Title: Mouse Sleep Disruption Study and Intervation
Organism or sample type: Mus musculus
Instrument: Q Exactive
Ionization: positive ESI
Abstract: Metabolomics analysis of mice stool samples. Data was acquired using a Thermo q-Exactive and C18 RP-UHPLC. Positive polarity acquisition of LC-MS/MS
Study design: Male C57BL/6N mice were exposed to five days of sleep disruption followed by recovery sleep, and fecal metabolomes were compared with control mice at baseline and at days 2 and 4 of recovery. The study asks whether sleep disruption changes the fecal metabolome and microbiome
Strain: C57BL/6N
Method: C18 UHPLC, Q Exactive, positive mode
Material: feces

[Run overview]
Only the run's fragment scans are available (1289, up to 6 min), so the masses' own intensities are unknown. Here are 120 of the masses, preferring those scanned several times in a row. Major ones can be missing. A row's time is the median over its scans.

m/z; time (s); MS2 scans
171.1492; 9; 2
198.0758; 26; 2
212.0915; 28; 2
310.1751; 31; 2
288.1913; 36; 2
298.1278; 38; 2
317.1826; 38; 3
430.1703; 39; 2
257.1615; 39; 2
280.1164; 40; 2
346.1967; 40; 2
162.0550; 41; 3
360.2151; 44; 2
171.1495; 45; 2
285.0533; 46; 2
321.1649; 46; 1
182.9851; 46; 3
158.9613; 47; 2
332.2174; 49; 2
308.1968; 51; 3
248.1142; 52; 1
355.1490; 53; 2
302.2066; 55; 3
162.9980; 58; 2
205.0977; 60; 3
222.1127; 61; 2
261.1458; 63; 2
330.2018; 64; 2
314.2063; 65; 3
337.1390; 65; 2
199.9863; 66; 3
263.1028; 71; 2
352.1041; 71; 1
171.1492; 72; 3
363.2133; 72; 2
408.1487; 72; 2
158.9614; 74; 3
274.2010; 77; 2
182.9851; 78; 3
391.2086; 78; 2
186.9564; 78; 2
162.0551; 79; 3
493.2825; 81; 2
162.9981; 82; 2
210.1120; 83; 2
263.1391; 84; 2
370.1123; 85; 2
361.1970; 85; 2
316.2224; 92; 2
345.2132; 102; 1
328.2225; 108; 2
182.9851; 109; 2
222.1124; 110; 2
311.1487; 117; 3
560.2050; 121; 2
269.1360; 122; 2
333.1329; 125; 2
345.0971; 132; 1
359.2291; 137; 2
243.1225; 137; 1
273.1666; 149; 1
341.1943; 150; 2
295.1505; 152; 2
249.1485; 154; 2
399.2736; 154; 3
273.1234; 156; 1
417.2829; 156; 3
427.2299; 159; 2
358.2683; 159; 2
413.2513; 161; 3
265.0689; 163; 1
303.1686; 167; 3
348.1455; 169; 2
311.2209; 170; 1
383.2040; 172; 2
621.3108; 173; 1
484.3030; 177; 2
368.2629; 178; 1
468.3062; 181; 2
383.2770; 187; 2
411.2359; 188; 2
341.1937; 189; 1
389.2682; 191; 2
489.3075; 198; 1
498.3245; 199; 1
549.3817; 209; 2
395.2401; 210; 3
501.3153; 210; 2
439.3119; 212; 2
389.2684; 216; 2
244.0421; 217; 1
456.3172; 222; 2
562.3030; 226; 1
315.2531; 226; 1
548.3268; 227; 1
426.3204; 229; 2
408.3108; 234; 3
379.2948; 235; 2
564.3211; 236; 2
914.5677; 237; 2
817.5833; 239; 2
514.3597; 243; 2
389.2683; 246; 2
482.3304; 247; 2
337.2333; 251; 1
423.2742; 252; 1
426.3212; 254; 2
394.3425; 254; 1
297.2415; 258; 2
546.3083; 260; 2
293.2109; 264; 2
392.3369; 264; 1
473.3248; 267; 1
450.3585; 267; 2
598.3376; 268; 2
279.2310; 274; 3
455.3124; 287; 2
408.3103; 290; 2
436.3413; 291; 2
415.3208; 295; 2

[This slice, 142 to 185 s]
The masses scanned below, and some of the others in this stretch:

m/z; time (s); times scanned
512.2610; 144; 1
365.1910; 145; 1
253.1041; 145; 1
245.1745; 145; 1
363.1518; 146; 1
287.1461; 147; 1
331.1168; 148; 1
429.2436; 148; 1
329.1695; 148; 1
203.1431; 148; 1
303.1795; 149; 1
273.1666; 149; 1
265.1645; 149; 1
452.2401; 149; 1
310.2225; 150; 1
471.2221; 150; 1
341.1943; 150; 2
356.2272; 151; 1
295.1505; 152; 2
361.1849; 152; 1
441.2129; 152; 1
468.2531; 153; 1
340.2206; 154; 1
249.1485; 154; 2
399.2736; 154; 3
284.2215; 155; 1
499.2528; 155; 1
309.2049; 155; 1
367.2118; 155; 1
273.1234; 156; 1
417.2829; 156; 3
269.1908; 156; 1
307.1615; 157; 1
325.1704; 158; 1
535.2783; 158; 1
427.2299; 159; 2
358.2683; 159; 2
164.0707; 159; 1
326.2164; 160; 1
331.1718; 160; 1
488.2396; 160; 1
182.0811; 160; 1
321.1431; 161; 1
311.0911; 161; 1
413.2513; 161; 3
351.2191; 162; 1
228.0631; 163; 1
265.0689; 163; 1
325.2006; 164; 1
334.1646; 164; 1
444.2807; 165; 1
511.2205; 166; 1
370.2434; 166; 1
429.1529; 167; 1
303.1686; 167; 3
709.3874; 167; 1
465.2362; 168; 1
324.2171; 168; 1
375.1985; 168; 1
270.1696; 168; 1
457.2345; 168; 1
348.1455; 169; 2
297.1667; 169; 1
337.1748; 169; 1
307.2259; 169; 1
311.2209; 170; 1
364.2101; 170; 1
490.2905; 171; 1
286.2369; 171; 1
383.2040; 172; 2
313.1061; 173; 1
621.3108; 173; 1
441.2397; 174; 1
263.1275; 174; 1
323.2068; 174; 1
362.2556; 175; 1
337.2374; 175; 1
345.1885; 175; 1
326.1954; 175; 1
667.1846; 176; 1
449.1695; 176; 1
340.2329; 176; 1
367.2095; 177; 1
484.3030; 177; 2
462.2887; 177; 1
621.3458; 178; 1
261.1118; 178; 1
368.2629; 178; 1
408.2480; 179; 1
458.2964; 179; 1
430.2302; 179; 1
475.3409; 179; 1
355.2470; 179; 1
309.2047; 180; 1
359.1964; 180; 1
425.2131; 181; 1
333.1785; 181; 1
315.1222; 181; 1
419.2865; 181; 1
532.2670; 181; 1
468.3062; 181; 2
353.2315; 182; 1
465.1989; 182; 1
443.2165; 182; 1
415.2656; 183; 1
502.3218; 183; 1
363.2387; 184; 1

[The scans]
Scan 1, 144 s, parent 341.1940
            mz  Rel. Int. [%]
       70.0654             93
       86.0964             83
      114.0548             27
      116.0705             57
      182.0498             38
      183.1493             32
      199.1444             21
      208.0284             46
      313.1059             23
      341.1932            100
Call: Fragments with one fitting formula: 116.0705 C5H10NO2+, 114.0548 C5H8NO2+, 86.0964 C5H12N+, 70.0654 C4H8N+. No formula scored well. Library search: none.

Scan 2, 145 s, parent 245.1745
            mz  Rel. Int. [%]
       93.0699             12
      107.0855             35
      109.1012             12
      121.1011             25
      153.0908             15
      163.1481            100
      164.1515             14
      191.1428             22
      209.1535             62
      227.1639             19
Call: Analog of 3-hydroxylauric acid (CCCCCCCCCC(O)CC(=O)O); mass difference +27.9949, +CO. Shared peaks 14, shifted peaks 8. That gives C13H24O4 ([M+H]+). Treat the relationship as a lead only.
Peaks: 93.0699 C7H9+ | 107.0855 C8H11+ | 109.1012 C8H13+ | 121.1011 C9H13+ | 163.1481 C12H19+ | 191.1428 C13H19O+ loss of 3 H2O | 209.1535 C13H21O2+ loss of 2 H2O | 227.1639 C13H23O3+ loss of H2O

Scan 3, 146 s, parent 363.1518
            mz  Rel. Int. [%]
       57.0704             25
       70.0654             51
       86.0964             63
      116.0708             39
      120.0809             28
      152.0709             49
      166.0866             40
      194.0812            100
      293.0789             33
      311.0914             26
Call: Likely formula C18H22N2O6 ([M+H]+, ion C18H23N2O6+). This scan alone may not settle the call.
Peaks: 57.0704 C4H9+ | 70.0654 C4H8N+ | 86.0964 C5H12N+ | 116.0708 C5H10NO2+ | 120.0809 C8H10N+ | 152.0709 C8H10NO2+ | 166.0866 C9H12NO2+ | 194.0812 C10H12NO3+

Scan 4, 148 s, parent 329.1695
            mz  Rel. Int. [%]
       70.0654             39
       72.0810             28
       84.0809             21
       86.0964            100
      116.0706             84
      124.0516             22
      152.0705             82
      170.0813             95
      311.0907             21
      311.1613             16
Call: Likely formula C15H24N2O6 ([M+H]+, ion C15H25N2O6+).
Peaks: 70.0654 C4H8N+ | 72.0810 C4H10N+ | 84.0809 C5H10N+ | 86.0964 C5H12N+ | 116.0706 C5H10NO2+ | 124.0516 C7H8O2+• | 152.0705 C8H10NO2+ | 170.0813 C8H12NO3+ | 311.1613 C15H23N2O5+ loss of H2O

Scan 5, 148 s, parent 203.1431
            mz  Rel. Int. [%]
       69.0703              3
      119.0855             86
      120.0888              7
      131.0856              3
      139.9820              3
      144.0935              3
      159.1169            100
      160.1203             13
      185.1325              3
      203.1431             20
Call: Ion formula C14H19O+; adduct and structure open.
Peaks: 119.0855 C9H11+ loss of C5H8O | 159.1169 C12H15+ loss of C2H4O | 203.1431 C14H19O+ precursor

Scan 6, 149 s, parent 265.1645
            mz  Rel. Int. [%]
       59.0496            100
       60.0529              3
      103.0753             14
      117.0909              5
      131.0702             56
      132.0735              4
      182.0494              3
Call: Likely formula C12H24O6 ([M+H]+, ion C12H25O6+).
Peaks: 59.0496 C3H7O+ | 103.0753 C5H11O2+ | 117.0909 C6H13O2+ | 131.0702 C6H11O3+
Structure candidates for C12H24O6 [M+H]+, most likely first: CC(O)COC(C)COC(C)COC(C)C(=O)O (in silico) 0.16 | 2-[2-(2-hydroxypropoxy)propoxy]propyl 2-hydroxypropanoate, CC(O)COC(C)COC(C)COC(=O)C(C)O 0.11 | CC(CO)OCC(C)OCC(C)OCC(O)C=O 0.03 | not listed 0.70

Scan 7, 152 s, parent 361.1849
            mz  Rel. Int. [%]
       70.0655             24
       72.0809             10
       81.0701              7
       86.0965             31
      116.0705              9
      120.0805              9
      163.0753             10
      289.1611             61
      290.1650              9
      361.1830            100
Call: Fragments with one fitting formula: 120.0805 C8H10N+, 116.0705 C5H10NO2+, 86.0965 C5H12N+, 81.0701 C6H9+, 72.0809 C4H10N+, 70.0655 C4H8N+. No formula scored well. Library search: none.

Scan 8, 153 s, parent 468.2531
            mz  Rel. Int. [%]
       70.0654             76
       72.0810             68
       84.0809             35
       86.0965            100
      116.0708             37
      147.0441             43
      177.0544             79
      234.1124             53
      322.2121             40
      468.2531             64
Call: Fragments with one fitting formula: 116.0708 C5H10NO2+, 86.0965 C5H12N+, 84.0809 C5H10N+, 72.0810 C4H10N+, 70.0654 C4H8N+. No formula scored well. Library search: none.

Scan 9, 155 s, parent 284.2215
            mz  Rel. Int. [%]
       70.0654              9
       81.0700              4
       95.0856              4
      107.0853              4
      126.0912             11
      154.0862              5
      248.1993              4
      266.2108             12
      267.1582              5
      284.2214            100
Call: Likely formula C16H29NO3 ([M+H]+, ion C16H30NO3+).
Peaks: 70.0654 C4H8N+ | 81.0700 C6H9+ | 95.0856 C7H11+ | 107.0853 C8H11+ | 126.0912 C7H12NO+ | 154.0862 C8H12NO2+ | 248.1993 C16H26NO+ loss of 2 H2O | 266.2108 C16H28NO2+ loss of H2O | 284.2214 C16H30NO3+ precursor

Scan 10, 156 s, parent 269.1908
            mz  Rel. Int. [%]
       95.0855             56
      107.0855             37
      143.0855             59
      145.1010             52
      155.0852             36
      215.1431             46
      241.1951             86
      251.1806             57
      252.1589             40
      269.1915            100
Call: Ion formula C19H25O+; adduct and structure open.
Peaks: 95.0855 C7H11+ | 107.0855 C8H11+ | 143.0855 C11H11+ | 145.1010 C11H13+ | 155.0852 C12H11+ | 215.1431 C15H19O+ loss of C4H6 | 241.1951 C18H25+ loss of CO | 251.1806 C19H23+ loss of H2O | 269.1915 C19H25O+ precursor

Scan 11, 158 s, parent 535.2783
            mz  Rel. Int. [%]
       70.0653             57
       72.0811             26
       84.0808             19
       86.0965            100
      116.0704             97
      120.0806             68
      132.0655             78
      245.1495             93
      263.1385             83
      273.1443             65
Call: Likely formula C26H38N4O8 ([M+H]+, ion C26H39N4O8+).
Peaks: 70.0653 C4H8N+ | 72.0811 C4H10N+ | 84.0808 C5H10N+ | 86.0965 C5H12N+ | 116.0704 C5H10NO2+ | 120.0806 C8H10N+ | 132.0655 C5H10NO3+ | 245.1495 C11H21N2O4+ | 263.1385 C14H19N2O3+ | 273.1443 C12H21N2O5+

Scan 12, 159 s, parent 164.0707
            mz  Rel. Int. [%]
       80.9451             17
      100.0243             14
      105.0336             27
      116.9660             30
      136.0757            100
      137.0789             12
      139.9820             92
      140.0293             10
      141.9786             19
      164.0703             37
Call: Best ion formula, uncertain: C9H10NO2+. This ion alone may not settle the call. Much of the strong signal is not assigned to this ion.

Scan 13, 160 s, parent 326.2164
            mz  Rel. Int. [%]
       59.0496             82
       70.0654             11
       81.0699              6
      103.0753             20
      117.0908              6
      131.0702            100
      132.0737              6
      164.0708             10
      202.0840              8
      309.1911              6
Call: Likely formula C14H28O7 ([M+NH4]+, ion C14H32NO7+).
Peaks: 59.0496 C3H7O+ | 81.0699 C6H9+ | 103.0753 C5H11O2+ | 117.0908 C6H13O2+ | 131.0702 C6H11O3+ | 164.0708 C9H10NO2+ | 309.1911 C14H29O7+ loss of NH3

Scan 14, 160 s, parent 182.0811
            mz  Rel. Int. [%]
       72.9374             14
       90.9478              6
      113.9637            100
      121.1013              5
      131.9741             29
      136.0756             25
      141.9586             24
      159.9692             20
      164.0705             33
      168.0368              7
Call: Best ion formula, uncertain: C9H12NO3+. Much of the strong signal is not assigned to this ion.

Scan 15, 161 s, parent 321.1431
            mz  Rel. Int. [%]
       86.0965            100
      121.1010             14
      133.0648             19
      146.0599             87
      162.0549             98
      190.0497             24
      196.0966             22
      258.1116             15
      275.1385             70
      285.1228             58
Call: Likely formula C16H20N2O5 ([M+H]+, ion C16H21N2O5+). Class: Carboxylic acids and derivatives.
Peaks: 86.0965 C5H12N+ | 121.1010 C9H13+ | 133.0648 C9H9O+ | 146.0599 C9H8NO+ | 162.0549 C9H8NO2+ | 190.0497 C10H8NO3+ | 196.0966 C10H14NO3+ | 258.1116 C15H16NO3+ loss of CH5NO2 | 275.1385 C15H19N2O3+ loss of CH2O2 | 285.1228 C16H17N2O3+ loss of 2 H2O

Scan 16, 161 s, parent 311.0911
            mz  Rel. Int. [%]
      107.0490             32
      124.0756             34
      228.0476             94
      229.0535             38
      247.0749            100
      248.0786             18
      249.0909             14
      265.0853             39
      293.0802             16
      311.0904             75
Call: Ion formula C18H15O5+; adduct and structure open.
Peaks: 107.0490 C7H7O+ | 247.0749 C17H11O2+ loss of CH2O2 + H2O | 249.0909 C17H13O2+ loss of CH2O3 | 265.0853 C17H13O3+ loss of CH2O2 | 293.0802 C18H13O4+ loss of H2O | 311.0904 C18H15O5+ precursor

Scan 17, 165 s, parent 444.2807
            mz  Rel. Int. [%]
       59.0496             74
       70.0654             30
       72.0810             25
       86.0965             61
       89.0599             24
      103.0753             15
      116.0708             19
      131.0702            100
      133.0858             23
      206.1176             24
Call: Best ion formula, uncertain: C19H42NO10+. This scan alone may not settle the call.
Peaks: 59.0496 C3H7O+ | 89.0599 C4H9O2+ | 103.0753 C5H11O2+ | 131.0702 C6H11O3+ | 133.0858 C6H13O3+ | 206.1176 C12H16NO2+

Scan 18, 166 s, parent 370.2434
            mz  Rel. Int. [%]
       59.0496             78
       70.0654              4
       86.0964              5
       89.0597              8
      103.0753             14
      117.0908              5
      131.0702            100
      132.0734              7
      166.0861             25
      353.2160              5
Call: Ion formula C16H36NO8+; adduct and structure open.
Peaks: 59.0496 C3H7O+ | 89.0597 C4H9O2+ | 103.0753 C5H11O2+ | 117.0908 C6H13O2+ | 131.0702 C6H11O3+ | 166.0861 C9H12NO2+ | 353.2160 C16H33O8+ loss of NH3

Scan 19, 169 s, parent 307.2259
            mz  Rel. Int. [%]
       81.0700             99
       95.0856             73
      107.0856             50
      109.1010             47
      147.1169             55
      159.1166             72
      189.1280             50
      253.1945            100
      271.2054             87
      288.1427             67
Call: Mass differences fit 2 H2O to 271.2054, 3 H2O to 253.1945. Fragments with one fitting formula: 159.1166 C12H15+, 147.1169 C11H15+, 109.1010 C8H13+, 107.0856 C8H11+, 95.0856 C7H11+, 81.0700 C6H9+. No formula scored well. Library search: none.

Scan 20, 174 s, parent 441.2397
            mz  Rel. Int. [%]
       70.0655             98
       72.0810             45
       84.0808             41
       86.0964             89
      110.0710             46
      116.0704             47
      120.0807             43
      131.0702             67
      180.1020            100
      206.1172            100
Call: Fragments with one fitting formula: 120.0807 C8H10N+, 116.0704 C5H10NO2+, 86.0964 C5H12N+, 84.0808 C5H10N+, 72.0810 C4H10N+, 70.0655 C4H8N+. No formula scored well. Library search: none.

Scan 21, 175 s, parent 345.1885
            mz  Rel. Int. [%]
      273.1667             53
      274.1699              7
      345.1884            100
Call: Likely formula C15H30O7 ([M+Na]+, ion C15H30NaO7+).
Peaks: 273.1667 C12H26NaO5+ loss of C3H4O2 | 345.1884 C15H30NaO7+ precursor
Structure candidates for C15H30O7 [M+Na]+, most likely first: CC(O)COC(C)COC(C)COC(C)COCCC(=O)O 0.22 | CC(O)COC(C)COC(C)COC(C)COC(C)C(=O)O (in silico) 0.12 | CCCCOCCOCCOCCOCCOCCC(=O)O 0.07 | not listed 0.59

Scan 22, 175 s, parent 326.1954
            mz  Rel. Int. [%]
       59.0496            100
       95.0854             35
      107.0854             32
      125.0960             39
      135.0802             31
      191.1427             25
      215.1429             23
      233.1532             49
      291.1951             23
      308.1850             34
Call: Ion formula C17H28NO5+; adduct and structure open.
Peaks: 59.0496 C3H7O+ | 95.0854 C7H11+ | 107.0854 C8H11+ | 125.0960 C8H13O+ | 135.0802 C9H11O+ | 191.1427 C13H19O+ | 215.1429 C15H19O+ | 233.1532 C15H21O2+ loss of C2H7NO3 | 308.1850 C17H26NO4+ loss of H2O

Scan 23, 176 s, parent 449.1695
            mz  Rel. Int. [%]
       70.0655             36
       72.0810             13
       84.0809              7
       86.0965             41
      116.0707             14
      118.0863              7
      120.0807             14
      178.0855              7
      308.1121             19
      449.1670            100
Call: Best ion formula, uncertain: C23H26N2NaO6+. This ion alone may not settle the call.
Peaks: 70.0655 C4H8N+ | 72.0810 C4H10N+ | 84.0809 C5H10N+ | 86.0965 C5H12N+ | 116.0707 C5H10NO2+ | 118.0863 C5H12NO2+ | 120.0807 C8H10N+ | 178.0855 C10H12NO2+ | 449.1670 C23H26N2NaO6+ precursor

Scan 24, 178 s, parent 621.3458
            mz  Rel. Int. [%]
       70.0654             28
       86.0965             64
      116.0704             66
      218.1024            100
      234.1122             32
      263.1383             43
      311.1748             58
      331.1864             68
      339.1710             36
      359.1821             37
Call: Possibly a dimer of the ion at 311.1748. Fragments with one fitting formula: 116.0704 C5H10NO2+, 86.0965 C5H12N+, 70.0654 C4H8N+. No formula scored well. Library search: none.

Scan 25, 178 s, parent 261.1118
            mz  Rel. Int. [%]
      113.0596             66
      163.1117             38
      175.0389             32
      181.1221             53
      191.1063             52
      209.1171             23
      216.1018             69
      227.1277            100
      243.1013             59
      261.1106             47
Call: Likely formula C15H16O4 ([M+H]+, ion C15H17O4+).
Peaks: 113.0596 C6H9O2+ | 163.1117 C11H15O+ loss of C4H2O3 | 175.0389 C10H7O3+ loss of C5H10O | 191.1063 C12H15O2+ loss of C3H2O2 | 243.1013 C15H15O3+ loss of H2O | 261.1106 C15H17O4+ precursor

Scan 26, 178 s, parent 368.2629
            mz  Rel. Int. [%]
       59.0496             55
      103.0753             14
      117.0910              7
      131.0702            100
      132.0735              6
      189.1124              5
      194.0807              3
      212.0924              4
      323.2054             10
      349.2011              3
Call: Likely formula C17H34O7 ([M+NH4]+, ion C17H38NO7+). This scan alone may not settle the call.
Peaks: 59.0496 C3H7O+ | 103.0753 C5H11O2+ | 117.0910 C6H13O2+ | 131.0702 C6H11O3+ | 189.1124 C9H17O4+ | 323.2054 C15H31O7+ loss of C2H7N

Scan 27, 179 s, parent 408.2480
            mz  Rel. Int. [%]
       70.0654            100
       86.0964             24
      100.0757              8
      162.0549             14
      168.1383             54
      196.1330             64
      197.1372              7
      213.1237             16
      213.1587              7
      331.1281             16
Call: Likely formula C21H33N3O5 ([M+H]+, ion C21H34N3O5+).
Peaks: 70.0654 C4H8N+ | 86.0964 C5H12N+ | 100.0757 C5H10NO+ | 162.0549 C9H8NO2+ | 168.1383 C10H18NO+ | 196.1330 C11H18NO2+ | 213.1237 C10H17N2O3+ | 213.1587 C11H21N2O2+
Structure candidates for C21H33N3O5 [M+H]+, most likely first: CC(C)CCC(=O)N1CCCC1C(=O)N1CCCC1C(=O)N1CCCC1C(=O)O (in silico) 0.20 | not listed 0.80

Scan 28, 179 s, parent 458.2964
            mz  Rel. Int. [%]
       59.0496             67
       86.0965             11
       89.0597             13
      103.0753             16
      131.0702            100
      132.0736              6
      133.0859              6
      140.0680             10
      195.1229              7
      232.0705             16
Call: Best ion formula, uncertain: C20H44NO10+.
Peaks: 59.0496 C3H7O+ | 89.0597 C4H9O2+ | 103.0753 C5H11O2+ | 131.0702 C6H11O3+ | 133.0859 C6H13O3+ | 195.1229 C8H19O5+

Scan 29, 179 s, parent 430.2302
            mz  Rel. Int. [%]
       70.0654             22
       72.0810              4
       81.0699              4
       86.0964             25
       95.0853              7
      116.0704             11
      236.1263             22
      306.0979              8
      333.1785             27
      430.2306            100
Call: Appears at about the same time as scan 27, and together they fit one molecule, C21H33N3O5, as [M+H]+ there and [M+Na]+ here. From this scan alone: Fragments with one fitting formula: 116.0704 C5H10NO2+, 95.0853 C7H11+, 86.0964 C5H12N+, 81.0699 C6H9+, 72.0810 C4H10N+, 70.0654 C4H8N+. No formula scored well. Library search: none.

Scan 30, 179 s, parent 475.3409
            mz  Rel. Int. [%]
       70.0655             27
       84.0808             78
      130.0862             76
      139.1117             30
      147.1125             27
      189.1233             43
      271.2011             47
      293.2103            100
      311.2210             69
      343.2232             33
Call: Best ion formula, uncertain: C24H47N2O7+.
Peaks: 70.0655 C4H8N+ | 84.0808 C5H10N+ | 130.0862 C6H12NO2+ | 139.1117 C9H15O+ | 147.1125 C6H15N2O2+ | 189.1233 C8H17N2O3+ | 271.2011 C14H27N2O3+ | 311.2210 C18H31O4+ | 343.2232 C17H31N2O5+

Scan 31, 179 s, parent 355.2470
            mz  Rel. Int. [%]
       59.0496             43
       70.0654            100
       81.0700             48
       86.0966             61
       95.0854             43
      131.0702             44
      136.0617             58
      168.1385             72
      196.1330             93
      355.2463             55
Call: Fragments with one fitting formula: 95.0854 C7H11+, 86.0966 C5H12N+, 81.0700 C6H9+, 70.0654 C4H8N+, 59.0496 C3H7O+. No formula scored well. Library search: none.

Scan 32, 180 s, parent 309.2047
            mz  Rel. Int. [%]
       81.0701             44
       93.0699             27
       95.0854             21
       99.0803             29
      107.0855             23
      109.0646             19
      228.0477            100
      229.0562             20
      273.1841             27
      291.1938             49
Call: Mass differences fit H2O to 291.1938, 2 H2O to 273.1841. Fragments with one fitting formula: 107.0855 C8H11+, 95.0854 C7H11+, 93.0699 C7H9+, 81.0701 C6H9+. No formula scored well. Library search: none.

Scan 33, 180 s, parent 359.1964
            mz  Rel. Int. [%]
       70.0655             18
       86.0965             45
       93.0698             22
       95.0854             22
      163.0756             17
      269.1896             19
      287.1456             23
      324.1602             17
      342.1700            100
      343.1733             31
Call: Likely formula C20H26N2O4 ([M+H]+, ion C20H27N2O4+). This scan alone may not settle the call.
Peaks: 70.0655 C4H8N+ | 86.0965 C5H12N+ | 93.0698 C7H9+ | 95.0854 C7H11+ | 163.0756 C10H11O2+ | 269.1896 C19H25O+ loss of CH2N2O3 | 324.1602 C20H22NO3+ loss of H2O + NH3 | 342.1700 C20H24NO4+ loss of NH3
Structure candidates for C20H26N2O4 [M+H]+, most likely first: O=C(O)CCCCCCCC1NC(C(=O)O)Cc2c1[nH]c1ccccc21 (in silico) 0.16 | not listed 0.84

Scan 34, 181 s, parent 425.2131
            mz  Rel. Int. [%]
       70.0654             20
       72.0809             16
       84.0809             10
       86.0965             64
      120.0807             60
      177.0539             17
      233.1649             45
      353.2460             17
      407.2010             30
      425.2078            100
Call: Mass differences fit H2O to 407.2010. Fragments with one fitting formula: 120.0807 C8H10N+, 86.0965 C5H12N+, 84.0809 C5H10N+, 72.0809 C4H10N+, 70.0654 C4H8N+. Ranked ion formulas (unconfirmed): C20H34N4O2PS+ 0.20. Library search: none.

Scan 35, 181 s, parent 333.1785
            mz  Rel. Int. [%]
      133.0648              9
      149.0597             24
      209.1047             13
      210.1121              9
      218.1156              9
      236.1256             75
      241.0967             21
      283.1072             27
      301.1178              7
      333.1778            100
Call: Likely formula C16H26N2O4 ([M+Na]+, ion C16H26N2NaO4+).
Peaks: 133.0648 C9H9O+ | 149.0597 C9H9O2+ | 209.1047 C11H15NO3+• | 210.1121 C11H16NO3+ | 218.1156 C11H17NNaO2+ | 236.1256 C11H19NNaO3+ loss of C5H7NO | 333.1778 C16H26N2NaO4+ precursor

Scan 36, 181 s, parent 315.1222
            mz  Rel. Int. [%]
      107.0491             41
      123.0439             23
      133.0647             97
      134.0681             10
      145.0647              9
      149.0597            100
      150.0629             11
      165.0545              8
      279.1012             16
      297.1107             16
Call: Likely formula C18H18O5 ([M+H]+, ion C18H19O5+).
Peaks: 107.0491 C7H7O+ | 123.0439 C7H7O2+ | 133.0647 C9H9O+ | 145.0647 C10H9O+ | 149.0597 C9H9O2+ | 165.0545 C9H9O3+ | 279.1012 C18H15O3+ loss of 2 H2O | 297.1107 C18H17O4+ loss of H2O
Structure candidates for C18H18O5 [M+H]+, most likely first: 4-Hydroxyenterolactone, O=C1OCC(Cc2cccc(O)c2)C1Cc1ccc(O)c(O)c1 0.23 | 4'-Hydroxyenterolactone, O=C1OCC(Cc2ccc(O)c(O)c2)C1Cc1cccc(O)c1 0.20 | 5-Hydroxyenterolactone, O=C1OCC(Cc2cccc(O)c2)C1Cc1cc(O)cc(O)c1 0.06 | 2'-Hydroxyenterolactone, O=C1OCC(Cc2cccc(O)c2O)C1Cc1cccc(O)c1 0.05 | not listed 0.46

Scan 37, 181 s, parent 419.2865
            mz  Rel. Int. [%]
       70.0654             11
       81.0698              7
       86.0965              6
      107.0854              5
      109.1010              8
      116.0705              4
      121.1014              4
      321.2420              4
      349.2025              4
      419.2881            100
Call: Best ion formula, uncertain: C22H40N2NaO4+. This ion alone may not settle the call.
Peaks: 70.0654 C4H8N+ | 81.0698 C6H9+ | 86.0965 C5H12N+ | 107.0854 C8H11+ | 109.1010 C8H13+ | 116.0705 C5H10NO2+ | 121.1014 C9H13+ | 419.2881 C22H40N2NaO4+ precursor

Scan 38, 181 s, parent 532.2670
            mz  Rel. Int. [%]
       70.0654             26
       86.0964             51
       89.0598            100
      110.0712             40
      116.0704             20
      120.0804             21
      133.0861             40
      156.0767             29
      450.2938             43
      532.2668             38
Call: Fragments with one fitting formula: 120.0804 C8H10N+, 116.0704 C5H10NO2+, 89.0598 C4H9O2+, 86.0964 C5H12N+, 70.0654 C4H8N+. Ranked ion formulas (unconfirmed): C24H42N3O8S+ 0.44. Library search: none.

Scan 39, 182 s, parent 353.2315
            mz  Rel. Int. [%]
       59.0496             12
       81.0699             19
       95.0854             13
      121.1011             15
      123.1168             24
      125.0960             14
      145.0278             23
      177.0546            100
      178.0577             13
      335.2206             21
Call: Precursor ion composition C20H33O5+; no structure assigned.
Peaks: 59.0496 C3H7O+ | 81.0699 C6H9+ | 95.0854 C7H11+ | 121.1011 C9H13+ | 123.1168 C9H15+ | 125.0960 C8H13O+ | 145.0278 C9H5O2+ | 177.0546 C10H9O3+ | 335.2206 C20H31O4+ loss of H2O

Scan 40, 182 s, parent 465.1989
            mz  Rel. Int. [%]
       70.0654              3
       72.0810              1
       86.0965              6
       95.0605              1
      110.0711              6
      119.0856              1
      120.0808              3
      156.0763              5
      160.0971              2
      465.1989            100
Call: Likely formula C24H30N2O6 ([M+Na]+, ion C24H30N2NaO6+). This ion alone may not settle the call.
Peaks: 70.0654 C4H8N+ | 72.0810 C4H10N+ | 86.0965 C5H12N+ | 95.0605 C5H7N2+ | 119.0856 C9H11+ | 120.0808 C8H10N+ | 160.0971 C7H14NO3+ | 465.1989 C24H30N2NaO6+ precursor

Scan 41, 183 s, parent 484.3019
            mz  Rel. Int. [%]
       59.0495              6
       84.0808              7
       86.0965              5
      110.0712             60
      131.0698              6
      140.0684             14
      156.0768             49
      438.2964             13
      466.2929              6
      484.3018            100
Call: Likely formula C24H41N3O7 ([M+H]+, ion C24H42N3O7+). Class: Carboxylic acids and derivatives. This scan alone may not settle the call.
Peaks: 59.0495 C3H7O+ | 84.0808 C5H10N+ | 86.0965 C5H12N+ | 110.0712 C5H8N3+ | 131.0698 C6H11O3+ | 156.0768 C6H10N3O2+ | 438.2964 C23H40N3O5+ loss of CH2O2 | 466.2929 C24H40N3O6+ loss of H2O | 484.3018 C24H42N3O7+ precursor

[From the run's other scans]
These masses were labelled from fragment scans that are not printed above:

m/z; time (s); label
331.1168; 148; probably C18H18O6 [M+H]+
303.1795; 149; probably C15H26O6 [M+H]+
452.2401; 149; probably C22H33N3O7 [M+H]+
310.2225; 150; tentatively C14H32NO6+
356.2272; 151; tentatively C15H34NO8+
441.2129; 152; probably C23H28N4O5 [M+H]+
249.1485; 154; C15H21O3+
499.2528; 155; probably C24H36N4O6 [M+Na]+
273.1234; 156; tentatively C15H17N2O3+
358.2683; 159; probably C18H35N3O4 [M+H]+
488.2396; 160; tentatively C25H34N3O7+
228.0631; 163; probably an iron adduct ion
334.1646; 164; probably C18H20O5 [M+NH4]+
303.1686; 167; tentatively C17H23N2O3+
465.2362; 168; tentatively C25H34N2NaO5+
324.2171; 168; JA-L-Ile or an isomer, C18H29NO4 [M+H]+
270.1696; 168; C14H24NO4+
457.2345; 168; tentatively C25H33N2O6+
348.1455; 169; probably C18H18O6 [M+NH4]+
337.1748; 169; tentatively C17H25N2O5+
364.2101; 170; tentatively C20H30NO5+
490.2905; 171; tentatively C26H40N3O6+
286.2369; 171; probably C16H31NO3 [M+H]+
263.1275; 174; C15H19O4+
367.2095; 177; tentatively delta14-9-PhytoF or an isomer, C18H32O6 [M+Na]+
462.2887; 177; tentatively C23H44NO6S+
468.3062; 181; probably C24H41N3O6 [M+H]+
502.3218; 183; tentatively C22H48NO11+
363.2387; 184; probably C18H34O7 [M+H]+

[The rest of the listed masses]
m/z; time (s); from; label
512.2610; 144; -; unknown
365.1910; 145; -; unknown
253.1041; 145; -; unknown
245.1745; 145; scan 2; probably C13H24O4 [M+H]+
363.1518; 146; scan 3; probably C18H22N2O6 [M+H]+
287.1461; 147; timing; probably [M+Na]+ of the molecule that gives 265.1645 (C12H24O6)
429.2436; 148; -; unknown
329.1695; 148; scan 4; probably C15H24N2O6 [M+H]+
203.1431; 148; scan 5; C14H19O+
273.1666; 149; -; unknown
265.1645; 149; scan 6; probably C12H24O6 [M+H]+
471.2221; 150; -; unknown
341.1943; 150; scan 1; unknown
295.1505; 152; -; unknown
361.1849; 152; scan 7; unknown
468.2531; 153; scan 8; unknown
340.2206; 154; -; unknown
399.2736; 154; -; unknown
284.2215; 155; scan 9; probably C16H29NO3 [M+H]+
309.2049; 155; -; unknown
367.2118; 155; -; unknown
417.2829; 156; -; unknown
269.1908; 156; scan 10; C19H25O+
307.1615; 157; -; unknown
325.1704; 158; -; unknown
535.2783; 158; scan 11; probably C26H38N4O8 [M+H]+
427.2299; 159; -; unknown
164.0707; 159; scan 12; tentatively C9H10NO2+ (the spectrum may be mixed)
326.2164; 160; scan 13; probably C14H28O7 [M+NH4]+
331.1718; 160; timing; probably [M+Na]+ of the molecule that gives 326.2164 (C14H28O7)
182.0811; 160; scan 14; tentatively C9H12NO3+ (the spectrum may be mixed)
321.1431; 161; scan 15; probably C16H20N2O5 [M+H]+
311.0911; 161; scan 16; C18H15O5+
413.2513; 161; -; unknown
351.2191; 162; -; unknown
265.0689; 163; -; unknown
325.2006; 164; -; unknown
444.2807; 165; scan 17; tentatively C19H42NO10+
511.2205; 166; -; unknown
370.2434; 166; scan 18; C16H36NO8+
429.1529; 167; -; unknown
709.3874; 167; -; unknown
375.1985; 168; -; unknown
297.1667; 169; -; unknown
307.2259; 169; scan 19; unknown
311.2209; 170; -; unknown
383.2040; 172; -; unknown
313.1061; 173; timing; probably [M+H-H2O]+ of the molecule that gives 348.1455 (C18H18O6)
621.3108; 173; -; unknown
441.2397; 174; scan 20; unknown
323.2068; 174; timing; probably [M+H]+ of the molecule that gives 345.1885 (C15H30O7)
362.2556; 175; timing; probably [M+NH4]+ of the molecule that gives 367.2095 (tentatively delta14-9-PhytoF or an isomer)
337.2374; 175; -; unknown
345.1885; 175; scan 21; probably C15H30O7 [M+Na]+
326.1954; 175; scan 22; C17H28NO5+
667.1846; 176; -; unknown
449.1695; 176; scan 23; tentatively C23H26N2NaO6+
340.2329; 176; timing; probably [M+NH4]+ of the molecule that gives 345.1885 (C15H30O7)
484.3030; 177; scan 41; probably C24H41N3O7 [M+H]+
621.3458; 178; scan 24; unknown
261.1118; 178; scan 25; probably C15H16O4 [M+H]+
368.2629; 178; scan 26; probably C17H34O7 [M+NH4]+
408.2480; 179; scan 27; probably C21H33N3O5 [M+H]+
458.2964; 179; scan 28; tentatively C20H44NO10+
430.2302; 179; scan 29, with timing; probably [M+Na]+ of the molecule that gives 408.2480 (C21H33N3O5)
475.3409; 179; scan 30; tentatively C24H47N2O7+
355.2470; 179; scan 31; unknown
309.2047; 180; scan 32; unknown
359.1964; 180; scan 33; probably C20H26N2O4 [M+H]+
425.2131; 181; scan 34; unknown
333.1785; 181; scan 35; probably C16H26N2O4 [M+Na]+
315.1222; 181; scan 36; probably C18H18O5 [M+H]+
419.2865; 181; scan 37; tentatively C22H40N2NaO4+
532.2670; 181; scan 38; unknown
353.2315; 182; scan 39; C20H33O5+
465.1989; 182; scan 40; probably C24H30N2O6 [M+Na]+
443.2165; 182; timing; probably [M+H]+ of the molecule that gives 465.1989 (C24H30N2O6)
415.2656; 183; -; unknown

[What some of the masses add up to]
- At 149 s, 2 masses probably come from one molecule, C12H24O6: 265.1645 [M+H]+ and 287.1461 [M+Na]+.
- At 160 s, 2 masses probably come from one molecule, C14H28O7: 326.2164 [M+NH4]+ and 331.1718 [M+Na]+.
- At 169 s, 2 masses probably come from one molecule, C18H18O6: 348.1455 [M+NH4]+ and 313.1061 [M+H-H2O]+.
- At 175 s, 3 masses probably come from one molecule, C15H30O7: 345.1885 [M+Na]+, 323.2068 [M+H]+ and 340.2329 [M+NH4]+.
- At 177 s, 2 masses probably come from one molecule, tentatively delta14-9-PhytoF or an isomer (C18H32O6): 367.2095 [M+Na]+ and 362.2556 [M+NH4]+.
- At 179 s, 2 masses probably come from one molecule, C21H33N3O5: 408.2480 [M+H]+ and 430.2302 [M+Na]+.
- At 182 s, 2 masses probably come from one molecule, C24H30N2O6: 465.1989 [M+Na]+ and 443.2165 [M+H]+.